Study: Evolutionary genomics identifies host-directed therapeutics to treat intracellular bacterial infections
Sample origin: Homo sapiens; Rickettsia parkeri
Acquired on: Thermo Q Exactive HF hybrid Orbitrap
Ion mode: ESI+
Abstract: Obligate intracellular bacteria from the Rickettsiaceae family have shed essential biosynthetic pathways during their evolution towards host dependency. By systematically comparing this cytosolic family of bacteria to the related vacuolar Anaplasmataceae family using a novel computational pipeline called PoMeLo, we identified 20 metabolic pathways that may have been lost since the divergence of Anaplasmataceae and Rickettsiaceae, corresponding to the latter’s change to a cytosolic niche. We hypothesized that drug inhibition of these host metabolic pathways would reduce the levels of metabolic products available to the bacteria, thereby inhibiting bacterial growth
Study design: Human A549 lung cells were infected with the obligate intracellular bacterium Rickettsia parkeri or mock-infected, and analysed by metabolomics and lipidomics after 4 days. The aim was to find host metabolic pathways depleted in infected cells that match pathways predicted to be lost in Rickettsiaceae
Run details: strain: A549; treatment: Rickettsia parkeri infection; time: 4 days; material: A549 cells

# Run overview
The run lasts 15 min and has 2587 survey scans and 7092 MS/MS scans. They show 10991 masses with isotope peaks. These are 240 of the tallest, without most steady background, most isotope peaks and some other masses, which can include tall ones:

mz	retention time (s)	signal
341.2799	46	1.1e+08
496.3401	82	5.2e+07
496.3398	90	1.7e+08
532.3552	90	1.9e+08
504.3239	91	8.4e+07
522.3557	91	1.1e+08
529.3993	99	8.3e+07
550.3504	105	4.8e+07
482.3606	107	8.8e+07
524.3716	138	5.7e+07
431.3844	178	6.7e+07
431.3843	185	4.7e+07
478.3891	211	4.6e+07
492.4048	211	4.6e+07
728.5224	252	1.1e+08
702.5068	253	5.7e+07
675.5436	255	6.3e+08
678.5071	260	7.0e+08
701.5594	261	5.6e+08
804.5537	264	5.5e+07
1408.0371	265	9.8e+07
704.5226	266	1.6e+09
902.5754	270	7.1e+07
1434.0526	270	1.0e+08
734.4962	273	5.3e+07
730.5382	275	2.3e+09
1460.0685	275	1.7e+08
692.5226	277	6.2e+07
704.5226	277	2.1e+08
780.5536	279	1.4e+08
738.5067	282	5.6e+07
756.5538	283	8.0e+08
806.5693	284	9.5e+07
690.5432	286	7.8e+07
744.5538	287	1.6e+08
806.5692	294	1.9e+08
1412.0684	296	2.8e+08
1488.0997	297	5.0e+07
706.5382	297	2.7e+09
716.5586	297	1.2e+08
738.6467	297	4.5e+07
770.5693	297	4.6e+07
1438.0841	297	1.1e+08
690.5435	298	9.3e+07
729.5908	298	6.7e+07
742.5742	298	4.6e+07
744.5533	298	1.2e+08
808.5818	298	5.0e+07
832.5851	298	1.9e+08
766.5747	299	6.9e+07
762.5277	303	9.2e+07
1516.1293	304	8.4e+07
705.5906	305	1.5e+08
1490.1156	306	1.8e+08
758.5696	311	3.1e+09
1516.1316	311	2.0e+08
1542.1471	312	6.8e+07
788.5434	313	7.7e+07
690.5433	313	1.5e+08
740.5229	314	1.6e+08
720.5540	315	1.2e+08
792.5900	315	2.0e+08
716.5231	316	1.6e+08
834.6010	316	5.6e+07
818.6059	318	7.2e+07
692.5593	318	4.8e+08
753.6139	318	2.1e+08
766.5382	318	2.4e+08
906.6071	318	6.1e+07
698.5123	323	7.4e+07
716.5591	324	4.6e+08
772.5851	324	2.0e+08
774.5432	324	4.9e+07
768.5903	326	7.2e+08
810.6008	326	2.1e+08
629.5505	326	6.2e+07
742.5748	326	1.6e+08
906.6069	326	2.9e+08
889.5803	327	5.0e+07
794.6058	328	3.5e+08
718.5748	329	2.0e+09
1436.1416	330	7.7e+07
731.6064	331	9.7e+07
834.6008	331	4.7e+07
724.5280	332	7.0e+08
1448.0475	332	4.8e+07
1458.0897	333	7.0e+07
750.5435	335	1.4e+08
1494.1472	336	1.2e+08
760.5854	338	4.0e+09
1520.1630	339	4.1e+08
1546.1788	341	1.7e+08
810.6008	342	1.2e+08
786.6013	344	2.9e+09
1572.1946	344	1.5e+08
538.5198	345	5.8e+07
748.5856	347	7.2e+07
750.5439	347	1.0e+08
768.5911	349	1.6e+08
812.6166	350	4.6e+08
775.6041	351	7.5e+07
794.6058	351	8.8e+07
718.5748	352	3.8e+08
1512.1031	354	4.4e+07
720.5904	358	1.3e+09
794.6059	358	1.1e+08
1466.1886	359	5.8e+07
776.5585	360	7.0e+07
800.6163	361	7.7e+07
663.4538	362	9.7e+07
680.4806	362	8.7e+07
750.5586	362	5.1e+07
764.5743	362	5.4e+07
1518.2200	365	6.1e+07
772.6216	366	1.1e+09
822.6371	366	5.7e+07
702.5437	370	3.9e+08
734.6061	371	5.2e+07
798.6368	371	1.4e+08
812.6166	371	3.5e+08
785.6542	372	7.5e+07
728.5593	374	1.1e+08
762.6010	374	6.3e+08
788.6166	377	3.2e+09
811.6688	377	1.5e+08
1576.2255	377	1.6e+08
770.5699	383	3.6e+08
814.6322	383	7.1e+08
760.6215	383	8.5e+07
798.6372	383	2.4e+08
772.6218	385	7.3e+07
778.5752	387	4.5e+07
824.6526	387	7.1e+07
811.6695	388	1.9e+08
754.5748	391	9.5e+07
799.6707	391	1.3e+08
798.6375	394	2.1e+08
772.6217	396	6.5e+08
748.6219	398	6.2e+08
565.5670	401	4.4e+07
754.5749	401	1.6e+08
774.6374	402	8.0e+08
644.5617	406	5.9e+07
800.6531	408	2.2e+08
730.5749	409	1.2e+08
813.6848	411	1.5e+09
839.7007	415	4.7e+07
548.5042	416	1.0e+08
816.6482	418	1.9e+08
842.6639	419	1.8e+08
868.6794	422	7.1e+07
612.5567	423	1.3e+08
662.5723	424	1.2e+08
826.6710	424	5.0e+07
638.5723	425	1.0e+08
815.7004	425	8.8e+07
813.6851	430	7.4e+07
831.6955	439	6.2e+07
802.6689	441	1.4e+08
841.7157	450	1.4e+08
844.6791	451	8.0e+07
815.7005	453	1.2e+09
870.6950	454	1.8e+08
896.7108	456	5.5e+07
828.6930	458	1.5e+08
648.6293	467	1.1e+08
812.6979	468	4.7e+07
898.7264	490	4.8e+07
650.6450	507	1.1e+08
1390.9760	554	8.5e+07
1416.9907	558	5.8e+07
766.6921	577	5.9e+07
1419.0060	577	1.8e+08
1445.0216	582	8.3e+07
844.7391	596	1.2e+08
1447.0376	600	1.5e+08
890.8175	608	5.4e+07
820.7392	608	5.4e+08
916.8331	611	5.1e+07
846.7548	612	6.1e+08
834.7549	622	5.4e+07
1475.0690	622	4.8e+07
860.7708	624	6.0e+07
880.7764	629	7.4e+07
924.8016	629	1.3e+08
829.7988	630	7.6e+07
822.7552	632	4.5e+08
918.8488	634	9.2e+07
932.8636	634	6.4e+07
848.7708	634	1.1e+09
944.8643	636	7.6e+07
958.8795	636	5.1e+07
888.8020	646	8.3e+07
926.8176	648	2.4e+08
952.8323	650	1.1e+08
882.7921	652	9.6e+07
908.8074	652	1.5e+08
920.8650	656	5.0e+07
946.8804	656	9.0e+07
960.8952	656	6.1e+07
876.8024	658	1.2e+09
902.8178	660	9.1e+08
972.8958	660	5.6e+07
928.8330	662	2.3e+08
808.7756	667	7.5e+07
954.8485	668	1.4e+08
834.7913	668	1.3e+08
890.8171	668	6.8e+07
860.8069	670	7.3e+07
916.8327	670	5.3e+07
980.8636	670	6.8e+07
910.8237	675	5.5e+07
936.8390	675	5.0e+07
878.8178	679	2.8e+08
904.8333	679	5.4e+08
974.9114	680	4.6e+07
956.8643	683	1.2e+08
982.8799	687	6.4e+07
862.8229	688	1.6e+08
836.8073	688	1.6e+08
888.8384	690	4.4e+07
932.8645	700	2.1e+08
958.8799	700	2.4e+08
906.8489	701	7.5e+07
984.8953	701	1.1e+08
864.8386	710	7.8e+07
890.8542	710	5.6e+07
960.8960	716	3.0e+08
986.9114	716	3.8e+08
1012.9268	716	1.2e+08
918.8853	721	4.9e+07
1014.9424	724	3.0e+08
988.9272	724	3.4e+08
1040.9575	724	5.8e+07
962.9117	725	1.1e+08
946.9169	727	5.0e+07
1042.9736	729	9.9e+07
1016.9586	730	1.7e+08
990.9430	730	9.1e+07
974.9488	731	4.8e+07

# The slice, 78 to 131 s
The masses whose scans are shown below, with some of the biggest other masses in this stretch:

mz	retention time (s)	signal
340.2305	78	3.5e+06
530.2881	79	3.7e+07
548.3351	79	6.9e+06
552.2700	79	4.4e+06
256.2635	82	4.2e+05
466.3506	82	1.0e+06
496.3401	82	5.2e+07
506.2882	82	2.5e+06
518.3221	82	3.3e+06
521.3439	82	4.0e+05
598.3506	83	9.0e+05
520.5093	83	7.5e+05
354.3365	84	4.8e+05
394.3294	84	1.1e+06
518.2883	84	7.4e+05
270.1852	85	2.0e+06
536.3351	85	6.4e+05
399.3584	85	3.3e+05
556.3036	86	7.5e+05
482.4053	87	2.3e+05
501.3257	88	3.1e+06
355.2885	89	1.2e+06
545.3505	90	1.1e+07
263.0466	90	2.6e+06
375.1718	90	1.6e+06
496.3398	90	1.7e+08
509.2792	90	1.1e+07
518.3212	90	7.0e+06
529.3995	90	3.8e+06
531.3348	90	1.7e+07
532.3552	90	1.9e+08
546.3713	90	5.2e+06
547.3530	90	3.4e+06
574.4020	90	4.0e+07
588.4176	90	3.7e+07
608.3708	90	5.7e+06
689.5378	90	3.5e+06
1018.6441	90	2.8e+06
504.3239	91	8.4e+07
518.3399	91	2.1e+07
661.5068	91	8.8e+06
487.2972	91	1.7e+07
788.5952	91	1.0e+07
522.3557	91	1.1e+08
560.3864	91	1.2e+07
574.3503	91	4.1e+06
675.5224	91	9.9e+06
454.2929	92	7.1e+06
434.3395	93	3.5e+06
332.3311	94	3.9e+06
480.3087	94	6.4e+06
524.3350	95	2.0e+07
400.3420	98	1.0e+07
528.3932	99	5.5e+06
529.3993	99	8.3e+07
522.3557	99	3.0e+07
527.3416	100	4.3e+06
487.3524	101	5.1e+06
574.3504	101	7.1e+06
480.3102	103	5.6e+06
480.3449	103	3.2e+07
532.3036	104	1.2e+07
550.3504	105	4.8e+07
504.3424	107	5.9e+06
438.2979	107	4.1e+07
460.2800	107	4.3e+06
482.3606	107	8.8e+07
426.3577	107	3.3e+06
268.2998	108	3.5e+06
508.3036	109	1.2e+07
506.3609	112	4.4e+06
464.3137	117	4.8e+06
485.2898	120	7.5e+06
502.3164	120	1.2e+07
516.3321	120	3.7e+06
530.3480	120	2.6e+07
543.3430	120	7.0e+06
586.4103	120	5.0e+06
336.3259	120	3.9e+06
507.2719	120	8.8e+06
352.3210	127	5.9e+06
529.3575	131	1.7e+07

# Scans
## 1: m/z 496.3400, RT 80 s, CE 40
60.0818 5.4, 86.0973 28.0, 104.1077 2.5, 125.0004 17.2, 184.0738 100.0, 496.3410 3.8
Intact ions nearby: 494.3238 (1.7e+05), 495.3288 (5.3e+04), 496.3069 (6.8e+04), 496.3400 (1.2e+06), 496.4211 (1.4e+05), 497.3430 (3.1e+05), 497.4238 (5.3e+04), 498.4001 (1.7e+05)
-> lysophosphatidylcholine; LPC 16:0; C24H50NO7P; [M+H]+. The spectrum gives chain length, not branching or attachment site.
Assigned peaks:
- 60.0818 = C3H10N+
- 86.0973 = C5H12N+
- 125.0004 = C2H6O4P+
- 184.0738 = C5H15NO4P+
- 496.3410 = C24H51NO7P+ (precursor)

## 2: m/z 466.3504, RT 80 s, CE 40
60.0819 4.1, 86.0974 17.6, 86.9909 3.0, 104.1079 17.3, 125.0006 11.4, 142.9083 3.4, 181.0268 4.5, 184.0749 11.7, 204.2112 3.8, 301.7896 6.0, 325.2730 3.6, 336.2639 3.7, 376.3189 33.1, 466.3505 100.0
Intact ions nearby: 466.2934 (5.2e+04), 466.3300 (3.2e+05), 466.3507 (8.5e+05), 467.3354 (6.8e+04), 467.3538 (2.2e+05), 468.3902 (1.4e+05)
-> Fragments with one fitting formula: 104.1079 C5H14NO+, 86.0974 C5H12N+.

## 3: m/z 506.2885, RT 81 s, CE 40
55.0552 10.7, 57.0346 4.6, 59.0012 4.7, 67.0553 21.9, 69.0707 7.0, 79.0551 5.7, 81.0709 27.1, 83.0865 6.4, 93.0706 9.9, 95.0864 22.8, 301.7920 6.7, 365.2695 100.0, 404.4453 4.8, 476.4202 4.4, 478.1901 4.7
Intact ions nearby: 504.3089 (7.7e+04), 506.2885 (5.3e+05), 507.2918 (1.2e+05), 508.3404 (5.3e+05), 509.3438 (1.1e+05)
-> Best ion formula, uncertain: C24H45NO8P+.

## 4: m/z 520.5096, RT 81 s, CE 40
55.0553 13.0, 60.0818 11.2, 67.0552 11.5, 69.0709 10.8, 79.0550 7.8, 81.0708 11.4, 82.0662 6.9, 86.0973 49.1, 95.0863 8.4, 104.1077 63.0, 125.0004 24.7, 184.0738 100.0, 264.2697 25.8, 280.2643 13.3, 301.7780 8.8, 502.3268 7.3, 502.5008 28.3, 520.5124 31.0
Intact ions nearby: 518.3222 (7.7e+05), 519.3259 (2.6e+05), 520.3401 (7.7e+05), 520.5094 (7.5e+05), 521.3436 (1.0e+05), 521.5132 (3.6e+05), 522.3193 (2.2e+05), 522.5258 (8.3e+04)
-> Fragments with one fitting formula: 104.1077 C5H14NO+, 95.0863 C7H11+, 86.0973 C5H12N+, 82.0662 C5H8N+, 81.0708 C6H9+, 79.0550 C6H7+, 69.0709 C5H9+, 67.0552 C5H7+. The spectrum may be mixed.

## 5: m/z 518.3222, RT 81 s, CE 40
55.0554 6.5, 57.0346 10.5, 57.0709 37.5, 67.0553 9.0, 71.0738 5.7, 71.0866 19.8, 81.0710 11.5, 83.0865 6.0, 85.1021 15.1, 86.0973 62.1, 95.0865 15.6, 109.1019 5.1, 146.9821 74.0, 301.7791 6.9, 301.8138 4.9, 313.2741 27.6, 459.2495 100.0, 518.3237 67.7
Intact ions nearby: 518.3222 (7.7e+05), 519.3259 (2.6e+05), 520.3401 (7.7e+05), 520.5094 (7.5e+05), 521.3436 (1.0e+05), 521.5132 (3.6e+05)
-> Elutes with scan 1, and together they fit one molecule, C24H50NO7P, as [M+H]+ there and [M+Na]+ here. Likely the lipid LPC 16:0 (C24H50NO7P, [M+Na]+). (p = 0.73).
Assigned peaks:
- 55.0554 = C4H7+
- 57.0346 = C3H5O+
- 57.0709 = C4H9+
- 67.0553 = C5H7+
- 71.0866 = C5H11+
- 81.0710 = C6H9+
- 83.0865 = C6H11+
- 85.1021 = C6H13+
- 86.0973 = C5H12N+
- 95.0865 = C7H11+
- 109.1019 = C8H13+
- 146.9821 = C2H5NaO4P+
- 518.3237 = C24H50NNaO7P+ (precursor)

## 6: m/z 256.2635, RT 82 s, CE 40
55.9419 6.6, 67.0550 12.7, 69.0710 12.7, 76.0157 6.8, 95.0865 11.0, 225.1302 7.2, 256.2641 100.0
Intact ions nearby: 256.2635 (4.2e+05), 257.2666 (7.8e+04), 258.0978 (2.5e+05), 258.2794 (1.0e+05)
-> The ion is C16H34NO+. (p = 0.97).
Assigned peaks:
- 67.0550 = C5H7+
- 69.0710 = C5H9+
- 95.0865 = C7H11+
- 256.2641 = C16H34NO+ (precursor)

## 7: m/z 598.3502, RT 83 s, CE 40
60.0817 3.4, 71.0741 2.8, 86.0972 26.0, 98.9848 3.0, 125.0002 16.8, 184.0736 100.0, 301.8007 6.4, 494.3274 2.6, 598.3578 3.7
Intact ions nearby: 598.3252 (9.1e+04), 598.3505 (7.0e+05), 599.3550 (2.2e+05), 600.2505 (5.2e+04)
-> Best ion formula, uncertain: C31H53NO8P+. (p = 0.75).
Assigned peaks:
- 86.0972 = C5H12N+
- 125.0002 = C2H6O4P+
- 184.0736 = C5H15NO4P+
- 598.3578 = C31H53NO8P+ (precursor)

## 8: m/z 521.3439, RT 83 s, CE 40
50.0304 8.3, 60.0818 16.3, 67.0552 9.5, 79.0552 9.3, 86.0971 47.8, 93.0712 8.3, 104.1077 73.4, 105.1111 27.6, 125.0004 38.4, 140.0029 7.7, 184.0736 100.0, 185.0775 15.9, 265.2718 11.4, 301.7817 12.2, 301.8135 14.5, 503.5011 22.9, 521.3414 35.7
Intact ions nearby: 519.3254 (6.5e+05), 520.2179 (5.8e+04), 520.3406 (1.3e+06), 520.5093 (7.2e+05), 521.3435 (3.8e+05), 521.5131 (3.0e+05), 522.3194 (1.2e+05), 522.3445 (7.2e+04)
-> Best ion formula, uncertain: C26H51NO7P+. What was isolated is the M+1 isotope of that ion. (p = 0.80)

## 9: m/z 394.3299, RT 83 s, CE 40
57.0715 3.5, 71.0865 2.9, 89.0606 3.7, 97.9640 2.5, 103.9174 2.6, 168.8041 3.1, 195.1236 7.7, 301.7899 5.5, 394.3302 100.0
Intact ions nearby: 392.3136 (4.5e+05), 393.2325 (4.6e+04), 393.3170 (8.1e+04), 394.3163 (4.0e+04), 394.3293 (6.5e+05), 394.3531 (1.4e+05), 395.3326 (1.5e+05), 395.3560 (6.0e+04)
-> The ion is C22H45NNaO3+. This ion alone may not settle the call.

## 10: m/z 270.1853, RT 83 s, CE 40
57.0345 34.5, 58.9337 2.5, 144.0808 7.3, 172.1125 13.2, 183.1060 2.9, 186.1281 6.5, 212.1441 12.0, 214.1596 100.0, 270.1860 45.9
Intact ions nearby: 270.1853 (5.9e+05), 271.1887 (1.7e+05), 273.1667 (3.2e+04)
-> Ion C18H24NO+, likely [M+H]+ of C18H23NO; structure open. (p = 0.95).
Assigned peaks:
- 57.0345 = C3H5O+
- 144.0808 = C10H10N+
- 172.1125 = C12H14N+
- 186.1281 = C13H16N+
- 212.1441 = C15H18N+
- 214.1596 = C15H20N+
- 270.1860 = C18H24NO+ (precursor)

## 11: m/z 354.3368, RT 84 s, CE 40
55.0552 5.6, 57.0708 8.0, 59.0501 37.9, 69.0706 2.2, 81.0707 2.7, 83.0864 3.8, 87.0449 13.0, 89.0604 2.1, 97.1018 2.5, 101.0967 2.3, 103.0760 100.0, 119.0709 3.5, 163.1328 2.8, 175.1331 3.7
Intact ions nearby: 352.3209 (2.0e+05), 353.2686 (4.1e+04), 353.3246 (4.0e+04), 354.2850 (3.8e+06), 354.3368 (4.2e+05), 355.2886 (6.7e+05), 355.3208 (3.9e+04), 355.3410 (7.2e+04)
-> Best ion formula, uncertain: C22H44NO2+. (p = 0.50) The spectrum may be mixed.
Assigned peaks:
- 55.0552 = C4H7+
- 57.0708 = C4H9+
- 59.0501 = C3H7O+
- 87.0449 = C4H7O2+
- 103.0760 = C5H11O2+

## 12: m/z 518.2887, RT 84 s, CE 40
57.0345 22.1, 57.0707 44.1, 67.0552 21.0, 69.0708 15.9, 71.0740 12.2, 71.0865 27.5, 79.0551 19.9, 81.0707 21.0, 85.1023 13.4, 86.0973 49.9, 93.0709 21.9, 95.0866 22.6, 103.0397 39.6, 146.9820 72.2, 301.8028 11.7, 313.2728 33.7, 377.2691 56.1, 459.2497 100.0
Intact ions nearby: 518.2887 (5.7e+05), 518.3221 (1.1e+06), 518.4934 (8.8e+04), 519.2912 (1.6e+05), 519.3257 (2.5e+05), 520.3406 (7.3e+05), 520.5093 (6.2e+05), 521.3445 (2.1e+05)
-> Fragments with one fitting formula: 103.0397 C4H7O3+, 95.0866 C7H11+, 93.0709 C7H9+, 86.0973 C5H12N+, 85.1023 C6H13+, 81.0707 C6H9+, 79.0551 C6H7+, 71.0865 C5H11+, 69.0708 C5H9+, 67.0552 C5H7+, 57.0707 C4H9+. The spectrum may be mixed.

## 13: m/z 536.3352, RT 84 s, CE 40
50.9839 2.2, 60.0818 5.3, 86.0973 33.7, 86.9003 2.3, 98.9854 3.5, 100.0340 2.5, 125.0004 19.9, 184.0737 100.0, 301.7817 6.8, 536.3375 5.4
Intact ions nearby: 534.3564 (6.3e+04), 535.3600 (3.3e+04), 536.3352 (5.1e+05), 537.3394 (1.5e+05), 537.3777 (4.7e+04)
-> Ion C26H51NO8P+, likely [M+H]+ of C26H50NO8P; structure open. (p = 0.87).
Assigned peaks:
- 60.0818 = C3H10N+
- 86.0973 = C5H12N+
- 125.0004 = C2H6O4P+
- 184.0737 = C5H15NO4P+
- 536.3375 = C26H51NO8P+ (precursor)

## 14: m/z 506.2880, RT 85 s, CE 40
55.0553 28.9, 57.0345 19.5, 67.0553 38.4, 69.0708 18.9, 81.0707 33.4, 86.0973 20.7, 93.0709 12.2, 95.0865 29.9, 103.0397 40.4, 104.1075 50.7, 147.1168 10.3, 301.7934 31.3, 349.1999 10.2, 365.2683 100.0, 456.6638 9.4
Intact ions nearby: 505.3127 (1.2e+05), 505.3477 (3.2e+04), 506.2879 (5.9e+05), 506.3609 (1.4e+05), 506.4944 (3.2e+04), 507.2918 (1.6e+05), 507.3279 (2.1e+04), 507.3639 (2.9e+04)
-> Best ion formula, uncertain: C24H45NO8P+. (p = 0.90).
Assigned peaks:
- 55.0553 = C4H7+
- 57.0345 = C3H5O+
- 67.0553 = C5H7+
- 69.0708 = C5H9+
- 81.0707 = C6H9+
- 86.0973 = C5H12N+
- 93.0709 = C7H9+
- 95.0865 = C7H11+
- 103.0397 = C4H7O3+
- 104.1075 = C5H14NO+
- 147.1168 = C11H15+

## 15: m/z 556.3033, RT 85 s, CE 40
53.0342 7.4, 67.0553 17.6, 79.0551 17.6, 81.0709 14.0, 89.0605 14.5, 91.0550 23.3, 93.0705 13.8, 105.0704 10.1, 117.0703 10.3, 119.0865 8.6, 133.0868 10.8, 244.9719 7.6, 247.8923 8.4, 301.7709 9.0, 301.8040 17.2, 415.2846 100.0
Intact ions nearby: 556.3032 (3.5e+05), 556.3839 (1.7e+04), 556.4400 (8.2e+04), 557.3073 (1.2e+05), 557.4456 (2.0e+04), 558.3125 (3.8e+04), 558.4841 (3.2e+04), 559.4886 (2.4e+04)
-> The ion is C28H47NO8P+. (p = 0.91). Likely class: Glycerophospholipids.
Assigned peaks:
- 67.0553 = C5H7+
- 79.0551 = C6H7+
- 81.0709 = C6H9+
- 91.0550 = C7H7+
- 93.0705 = C7H9+
- 105.0704 = C8H9+
- 117.0703 = C9H9+
- 119.0865 = C9H11+

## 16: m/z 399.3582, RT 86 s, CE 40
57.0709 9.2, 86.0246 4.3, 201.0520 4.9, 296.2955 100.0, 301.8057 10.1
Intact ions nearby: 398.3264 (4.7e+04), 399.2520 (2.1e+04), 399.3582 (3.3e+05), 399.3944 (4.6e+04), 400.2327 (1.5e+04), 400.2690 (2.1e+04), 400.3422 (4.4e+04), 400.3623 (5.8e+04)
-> Ion C23H47N2O3+, likely [M+H]+ of C23H46N2O3; structure open.

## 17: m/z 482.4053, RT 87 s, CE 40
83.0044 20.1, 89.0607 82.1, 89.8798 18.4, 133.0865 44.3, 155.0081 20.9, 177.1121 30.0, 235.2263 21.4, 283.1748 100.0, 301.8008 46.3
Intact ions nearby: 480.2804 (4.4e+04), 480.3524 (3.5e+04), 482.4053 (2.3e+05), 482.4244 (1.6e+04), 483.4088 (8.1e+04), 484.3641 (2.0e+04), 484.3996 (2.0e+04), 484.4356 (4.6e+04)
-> The ion is C25H56NO7+. A better scan would help confirm this.

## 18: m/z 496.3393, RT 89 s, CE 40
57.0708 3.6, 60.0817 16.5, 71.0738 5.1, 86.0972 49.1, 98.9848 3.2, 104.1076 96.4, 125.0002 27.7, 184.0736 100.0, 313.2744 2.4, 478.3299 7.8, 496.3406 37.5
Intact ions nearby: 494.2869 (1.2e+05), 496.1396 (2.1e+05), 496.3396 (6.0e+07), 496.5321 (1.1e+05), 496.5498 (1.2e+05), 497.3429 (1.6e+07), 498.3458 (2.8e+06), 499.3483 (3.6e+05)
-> lysophosphatidylcholine; LPC 16:0; C24H50NO7P; [M+H]+.
Assigned peaks:
- 60.0817 = C3H10N+
- 86.0972 = C5H12N+
- 104.1076 = C5H14NO+
- 125.0002 = C2H6O4P+
- 184.0736 = C5H15NO4P+
- 496.3406 = C24H51NO7P+ (precursor)

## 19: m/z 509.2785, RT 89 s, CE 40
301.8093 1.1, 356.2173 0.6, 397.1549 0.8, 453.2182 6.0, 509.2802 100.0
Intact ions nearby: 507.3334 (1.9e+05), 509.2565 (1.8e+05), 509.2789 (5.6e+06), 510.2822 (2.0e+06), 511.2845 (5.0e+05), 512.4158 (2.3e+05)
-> Tentatively CC(C)(C)c1cc2c(c(C(C)(C)C)c1)OP(=O)(O)Oc1c(cc(C(C)(C)C)cc1C(C)(C)C)C2 (C29H43O4P, [M+Na]+). This ion alone may not settle the call. (p = 0.57).
Assigned peaks:
- 453.2182 = C25H35NaO4P+
- 509.2802 = C29H43NaO4P+ (precursor)

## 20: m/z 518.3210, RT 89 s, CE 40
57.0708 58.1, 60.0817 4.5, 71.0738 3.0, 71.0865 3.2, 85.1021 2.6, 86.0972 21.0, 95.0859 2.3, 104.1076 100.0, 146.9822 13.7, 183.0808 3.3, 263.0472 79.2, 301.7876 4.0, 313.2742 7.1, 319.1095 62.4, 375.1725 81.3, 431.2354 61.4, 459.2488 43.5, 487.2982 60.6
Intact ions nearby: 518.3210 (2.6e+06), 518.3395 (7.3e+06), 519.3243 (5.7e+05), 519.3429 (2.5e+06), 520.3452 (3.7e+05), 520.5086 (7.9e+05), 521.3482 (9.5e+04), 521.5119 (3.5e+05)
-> Appears at about the same time as scan 18, and the two masses fit one molecule, C24H50NO7P, as [M+H]+ there and [M+Na]+ here. Likely the lipid LPC 16:0 (C24H50NO7P, [M+Na]+). The spectrum may be mixed.

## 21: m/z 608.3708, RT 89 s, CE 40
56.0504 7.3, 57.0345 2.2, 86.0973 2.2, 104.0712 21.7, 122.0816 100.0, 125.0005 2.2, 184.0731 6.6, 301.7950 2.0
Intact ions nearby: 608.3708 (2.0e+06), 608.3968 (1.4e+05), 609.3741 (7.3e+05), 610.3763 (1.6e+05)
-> Fragments with one fitting formula: 122.0816 C4H12NO3+, 104.0712 C4H10NO2+.

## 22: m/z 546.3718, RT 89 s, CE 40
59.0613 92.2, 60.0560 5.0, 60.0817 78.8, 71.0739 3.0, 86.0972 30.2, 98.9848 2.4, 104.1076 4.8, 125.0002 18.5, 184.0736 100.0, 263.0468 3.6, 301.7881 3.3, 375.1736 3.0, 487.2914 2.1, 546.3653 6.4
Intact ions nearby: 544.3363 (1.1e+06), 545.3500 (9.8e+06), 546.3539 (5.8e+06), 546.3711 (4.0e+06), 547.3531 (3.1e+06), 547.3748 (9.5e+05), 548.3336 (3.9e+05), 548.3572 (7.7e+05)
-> Fragments with one fitting formula: 86.0972 C5H12N+, 60.0817 C3H10N+, 59.0613 C2H7N2+. The spectrum may be mixed.

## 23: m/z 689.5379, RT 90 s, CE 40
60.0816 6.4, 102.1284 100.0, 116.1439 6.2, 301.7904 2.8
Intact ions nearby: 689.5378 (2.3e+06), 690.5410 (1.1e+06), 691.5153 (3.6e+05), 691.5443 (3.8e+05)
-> Fragments with one fitting formula: 116.1439 C7H18N+, 102.1284 C6H16N+, 60.0816 C3H10N+.

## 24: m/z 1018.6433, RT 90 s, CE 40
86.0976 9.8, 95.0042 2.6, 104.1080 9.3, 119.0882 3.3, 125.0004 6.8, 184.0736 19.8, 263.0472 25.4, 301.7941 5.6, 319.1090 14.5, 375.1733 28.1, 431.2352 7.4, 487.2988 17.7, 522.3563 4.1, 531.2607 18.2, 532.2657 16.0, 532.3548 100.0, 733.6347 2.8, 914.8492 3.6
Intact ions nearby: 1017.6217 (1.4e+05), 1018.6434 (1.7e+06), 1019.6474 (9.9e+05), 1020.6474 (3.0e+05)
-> Fragments with one fitting formula: 104.1080 C5H14NO+, 86.0976 C5H12N+.

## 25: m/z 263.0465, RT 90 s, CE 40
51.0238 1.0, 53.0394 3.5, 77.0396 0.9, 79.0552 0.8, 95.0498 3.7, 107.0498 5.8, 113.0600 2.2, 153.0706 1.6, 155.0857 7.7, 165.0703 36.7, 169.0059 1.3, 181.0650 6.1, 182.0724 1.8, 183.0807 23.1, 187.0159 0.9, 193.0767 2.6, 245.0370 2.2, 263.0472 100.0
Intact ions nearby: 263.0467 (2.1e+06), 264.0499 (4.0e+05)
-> Ion C13H12O4P+, likely [M+H]+ of C13H11O4P; structure open. (p = 0.79).
Assigned peaks:
- 53.0394 = C4H5+
- 95.0498 = C6H7O+
- 107.0498 = C7H7O+
- 153.0706 = C12H9+
- 155.0857 = C12H11+
- 165.0703 = C13H9+
- 181.0650 = C13H9O+
- 183.0807 = C13H11O+
- 245.0370 = C13H10O3P+
- 263.0472 = C13H12O4P+ (precursor)
Candidates for C13H11O4P [M+H]+, with the chance of each:
- 9H-fluoren-1-yl dihydrogen phosphate, O=P(O)(O)Oc1cccc2c1Cc1ccccc1-2 0.17
- 11-hydroxy-5H-benzo[d][1,3,2]benzodioxaphosphocine 11-oxide, O=P1(O)Oc2ccccc2Cc2ccccc2O1 0.08
- O=P1(O)Oc2ccccc2C(c2ccccc2)O1 (in silico) 0.04
- none of these 0.71

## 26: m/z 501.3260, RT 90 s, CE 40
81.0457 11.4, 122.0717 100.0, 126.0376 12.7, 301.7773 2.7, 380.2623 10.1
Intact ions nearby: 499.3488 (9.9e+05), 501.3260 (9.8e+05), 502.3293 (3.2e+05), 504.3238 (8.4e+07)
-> Fragments with one fitting formula: 122.0717 C6H8N3+, 81.0457 C4H5N2+.

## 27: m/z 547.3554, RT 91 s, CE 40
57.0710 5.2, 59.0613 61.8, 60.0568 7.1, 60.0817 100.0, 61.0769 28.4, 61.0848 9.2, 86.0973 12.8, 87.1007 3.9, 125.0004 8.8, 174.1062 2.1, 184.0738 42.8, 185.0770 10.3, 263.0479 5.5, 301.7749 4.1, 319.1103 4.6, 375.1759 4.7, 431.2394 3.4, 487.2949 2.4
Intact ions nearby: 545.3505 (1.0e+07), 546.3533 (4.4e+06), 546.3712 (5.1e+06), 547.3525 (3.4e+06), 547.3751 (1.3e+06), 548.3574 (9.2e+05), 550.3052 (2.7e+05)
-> Fragments with one fitting formula: 86.0973 C5H12N+, 61.0769 C2H9N2+, 60.0817 C3H10N+, 59.0613 C2H7N2+.

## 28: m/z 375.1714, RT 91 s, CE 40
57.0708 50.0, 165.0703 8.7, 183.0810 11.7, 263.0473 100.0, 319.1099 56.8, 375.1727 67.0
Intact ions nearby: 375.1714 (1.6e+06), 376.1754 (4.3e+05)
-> Best ion formula, uncertain: C21H28O4P+.

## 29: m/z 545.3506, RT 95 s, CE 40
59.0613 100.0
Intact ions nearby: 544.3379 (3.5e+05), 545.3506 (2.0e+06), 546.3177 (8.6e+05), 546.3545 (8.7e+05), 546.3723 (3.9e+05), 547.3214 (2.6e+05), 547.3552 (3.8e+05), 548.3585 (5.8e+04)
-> Best ion formula, uncertain: C31H50N2O4P+. This ion alone may not settle the call. (p = 0.57).
Assigned peaks:
- 59.0613 = C2H7N2+

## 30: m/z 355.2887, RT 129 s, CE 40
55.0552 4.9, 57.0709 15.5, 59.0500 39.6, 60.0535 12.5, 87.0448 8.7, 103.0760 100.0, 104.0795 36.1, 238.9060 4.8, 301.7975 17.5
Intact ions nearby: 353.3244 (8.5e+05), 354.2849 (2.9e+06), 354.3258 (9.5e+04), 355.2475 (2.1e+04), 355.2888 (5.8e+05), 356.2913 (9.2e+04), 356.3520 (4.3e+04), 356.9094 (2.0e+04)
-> Ion C17H40NO6+, likely [M+NH4]+ of C17H36O6; structure open. What was isolated is the M+1 isotope of that ion. (p = 0.88)

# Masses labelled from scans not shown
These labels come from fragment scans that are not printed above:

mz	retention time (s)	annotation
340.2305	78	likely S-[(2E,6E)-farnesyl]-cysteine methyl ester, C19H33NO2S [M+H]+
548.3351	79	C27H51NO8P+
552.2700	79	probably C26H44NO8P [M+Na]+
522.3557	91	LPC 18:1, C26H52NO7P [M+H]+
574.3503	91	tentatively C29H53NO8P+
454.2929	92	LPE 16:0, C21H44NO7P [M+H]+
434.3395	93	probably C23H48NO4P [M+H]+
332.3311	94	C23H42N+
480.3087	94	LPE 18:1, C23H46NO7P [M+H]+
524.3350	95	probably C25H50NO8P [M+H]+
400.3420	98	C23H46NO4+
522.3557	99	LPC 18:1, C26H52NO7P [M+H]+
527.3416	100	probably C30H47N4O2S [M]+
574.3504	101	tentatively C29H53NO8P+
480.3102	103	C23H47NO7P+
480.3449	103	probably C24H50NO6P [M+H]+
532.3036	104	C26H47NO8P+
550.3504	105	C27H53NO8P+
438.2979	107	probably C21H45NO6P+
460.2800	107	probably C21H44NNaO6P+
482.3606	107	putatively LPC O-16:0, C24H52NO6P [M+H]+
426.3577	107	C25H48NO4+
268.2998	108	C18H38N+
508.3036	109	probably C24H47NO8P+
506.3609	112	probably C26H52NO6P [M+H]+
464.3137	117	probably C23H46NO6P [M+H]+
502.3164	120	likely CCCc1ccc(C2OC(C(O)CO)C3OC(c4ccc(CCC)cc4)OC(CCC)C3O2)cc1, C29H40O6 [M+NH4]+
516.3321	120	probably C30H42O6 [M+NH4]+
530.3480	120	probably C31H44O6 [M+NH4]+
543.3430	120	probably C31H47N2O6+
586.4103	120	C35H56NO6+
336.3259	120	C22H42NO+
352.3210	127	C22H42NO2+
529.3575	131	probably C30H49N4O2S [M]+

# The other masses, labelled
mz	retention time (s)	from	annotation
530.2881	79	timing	probably [M+H]+ of the molecule that gives 552.2700 (C26H44NO8P)
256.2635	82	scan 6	C16H34NO+
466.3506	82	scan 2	not assigned
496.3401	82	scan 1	LPC 16:0, C24H50NO7P [M+H]+
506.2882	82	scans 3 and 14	tentatively C24H45NO8P+
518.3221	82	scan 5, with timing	probably [M+Na]+ of the molecule that gives 496.3401 (LPC 16:0)
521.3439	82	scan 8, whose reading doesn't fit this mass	not assigned
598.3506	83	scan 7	tentatively C31H53NO8P+
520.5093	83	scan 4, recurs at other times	not assigned (perhaps background, or a peak's tail)
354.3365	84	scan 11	tentatively C22H44NO2+ (the spectrum may be mixed)
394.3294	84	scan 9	probably C22H45NNaO3+
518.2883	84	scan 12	not assigned
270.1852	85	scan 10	probably C18H23NO [M+H]+
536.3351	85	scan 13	probably C26H50NO8P [M+H]+
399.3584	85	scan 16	probably C23H46N2O3 [M+H]+
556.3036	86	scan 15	C28H47NO8P+
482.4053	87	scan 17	probably C25H56NO7+
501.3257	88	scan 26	not assigned
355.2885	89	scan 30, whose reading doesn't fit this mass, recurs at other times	not assigned (perhaps background, or a peak's tail)
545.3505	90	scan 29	tentatively C31H50N2O4P+
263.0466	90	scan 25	probably C13H11O4P [M+H]+
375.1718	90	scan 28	tentatively C21H28O4P+
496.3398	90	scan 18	LPC 16:0, C24H50NO7P [M+H]+
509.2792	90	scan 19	tentatively CC(C)(C)c1cc2c(c(C(C)(C)C)c1)OP(=O)(O)Oc1c(cc(C(C)(C)C)cc1C(C)(C)C)C2, C29H43O4P [M+Na]+, usually a lab contaminant
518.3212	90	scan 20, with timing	probably [M+Na]+ of the molecule that gives 496.3398 (LPC 16:0)
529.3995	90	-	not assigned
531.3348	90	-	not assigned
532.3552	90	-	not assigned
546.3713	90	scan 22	not assigned
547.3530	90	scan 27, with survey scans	probably an isotope peak of 545.3505
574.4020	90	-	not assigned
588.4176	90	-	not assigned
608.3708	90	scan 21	not assigned
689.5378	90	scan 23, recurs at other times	not assigned (perhaps background, or a peak's tail)
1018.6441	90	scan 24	not assigned
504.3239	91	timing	probably [M+NH4]+ of the molecule that gives 509.2792 (C29H43O4P), usually a lab contaminant
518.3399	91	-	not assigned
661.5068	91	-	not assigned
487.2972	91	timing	probably [M+H]+ of the molecule that gives 509.2792 (C29H43O4P), usually a lab contaminant
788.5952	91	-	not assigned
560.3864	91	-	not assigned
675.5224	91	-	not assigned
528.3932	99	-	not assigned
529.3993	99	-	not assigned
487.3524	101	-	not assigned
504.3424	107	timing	probably [M+Na]+ of the molecule that gives 482.3606 (putatively LPC O-16:0)
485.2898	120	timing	probably [M+H]+ of the molecule that gives 502.3164 (C29H40O6)
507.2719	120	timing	probably [M+Na]+ of the molecule that gives 502.3164 (C29H40O6)

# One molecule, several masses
- At 79 s, 2 masses probably come from one molecule, C26H44NO8P: 552.2700 [M+Na]+ and 530.2881 [M+H]+.
- At 82 s, 2 masses probably come from one molecule, LPC 16:0 (C24H50NO7P): 496.3401 [M+H]+ and 518.3221 [M+Na]+.
- At 90 s, 2 masses probably come from one molecule, LPC 16:0 (C24H50NO7P): 496.3398 [M+H]+ and 518.3212 [M+Na]+.
- At 90 s, 3 masses probably come from one molecule, tentatively CC(C)(C)c1cc2c(c(C(C)(C)C)c1)OP(=O)(O)Oc1c(cc(C(C)(C)C)cc1C(C)(C)C)C2 (C29H43O4P), usually a lab contaminant: 509.2792 [M+Na]+, 487.2972 [M+H]+ and 504.3239 [M+NH4]+.
- At 107 s, 2 masses probably come from one molecule, putatively LPC O-16:0 (C24H52NO6P): 482.3606 [M+H]+ and 504.3424 [M+Na]+.
- At 120 s, 3 masses probably come from one molecule, likely CCCc1ccc(C2OC(C(O)CO)C3OC(c4ccc(CCC)cc4)OC(CCC)C3O2)cc1 (C29H40O6): 502.3164 [M+NH4]+, 485.2898 [M+H]+ and 507.2719 [M+Na]+.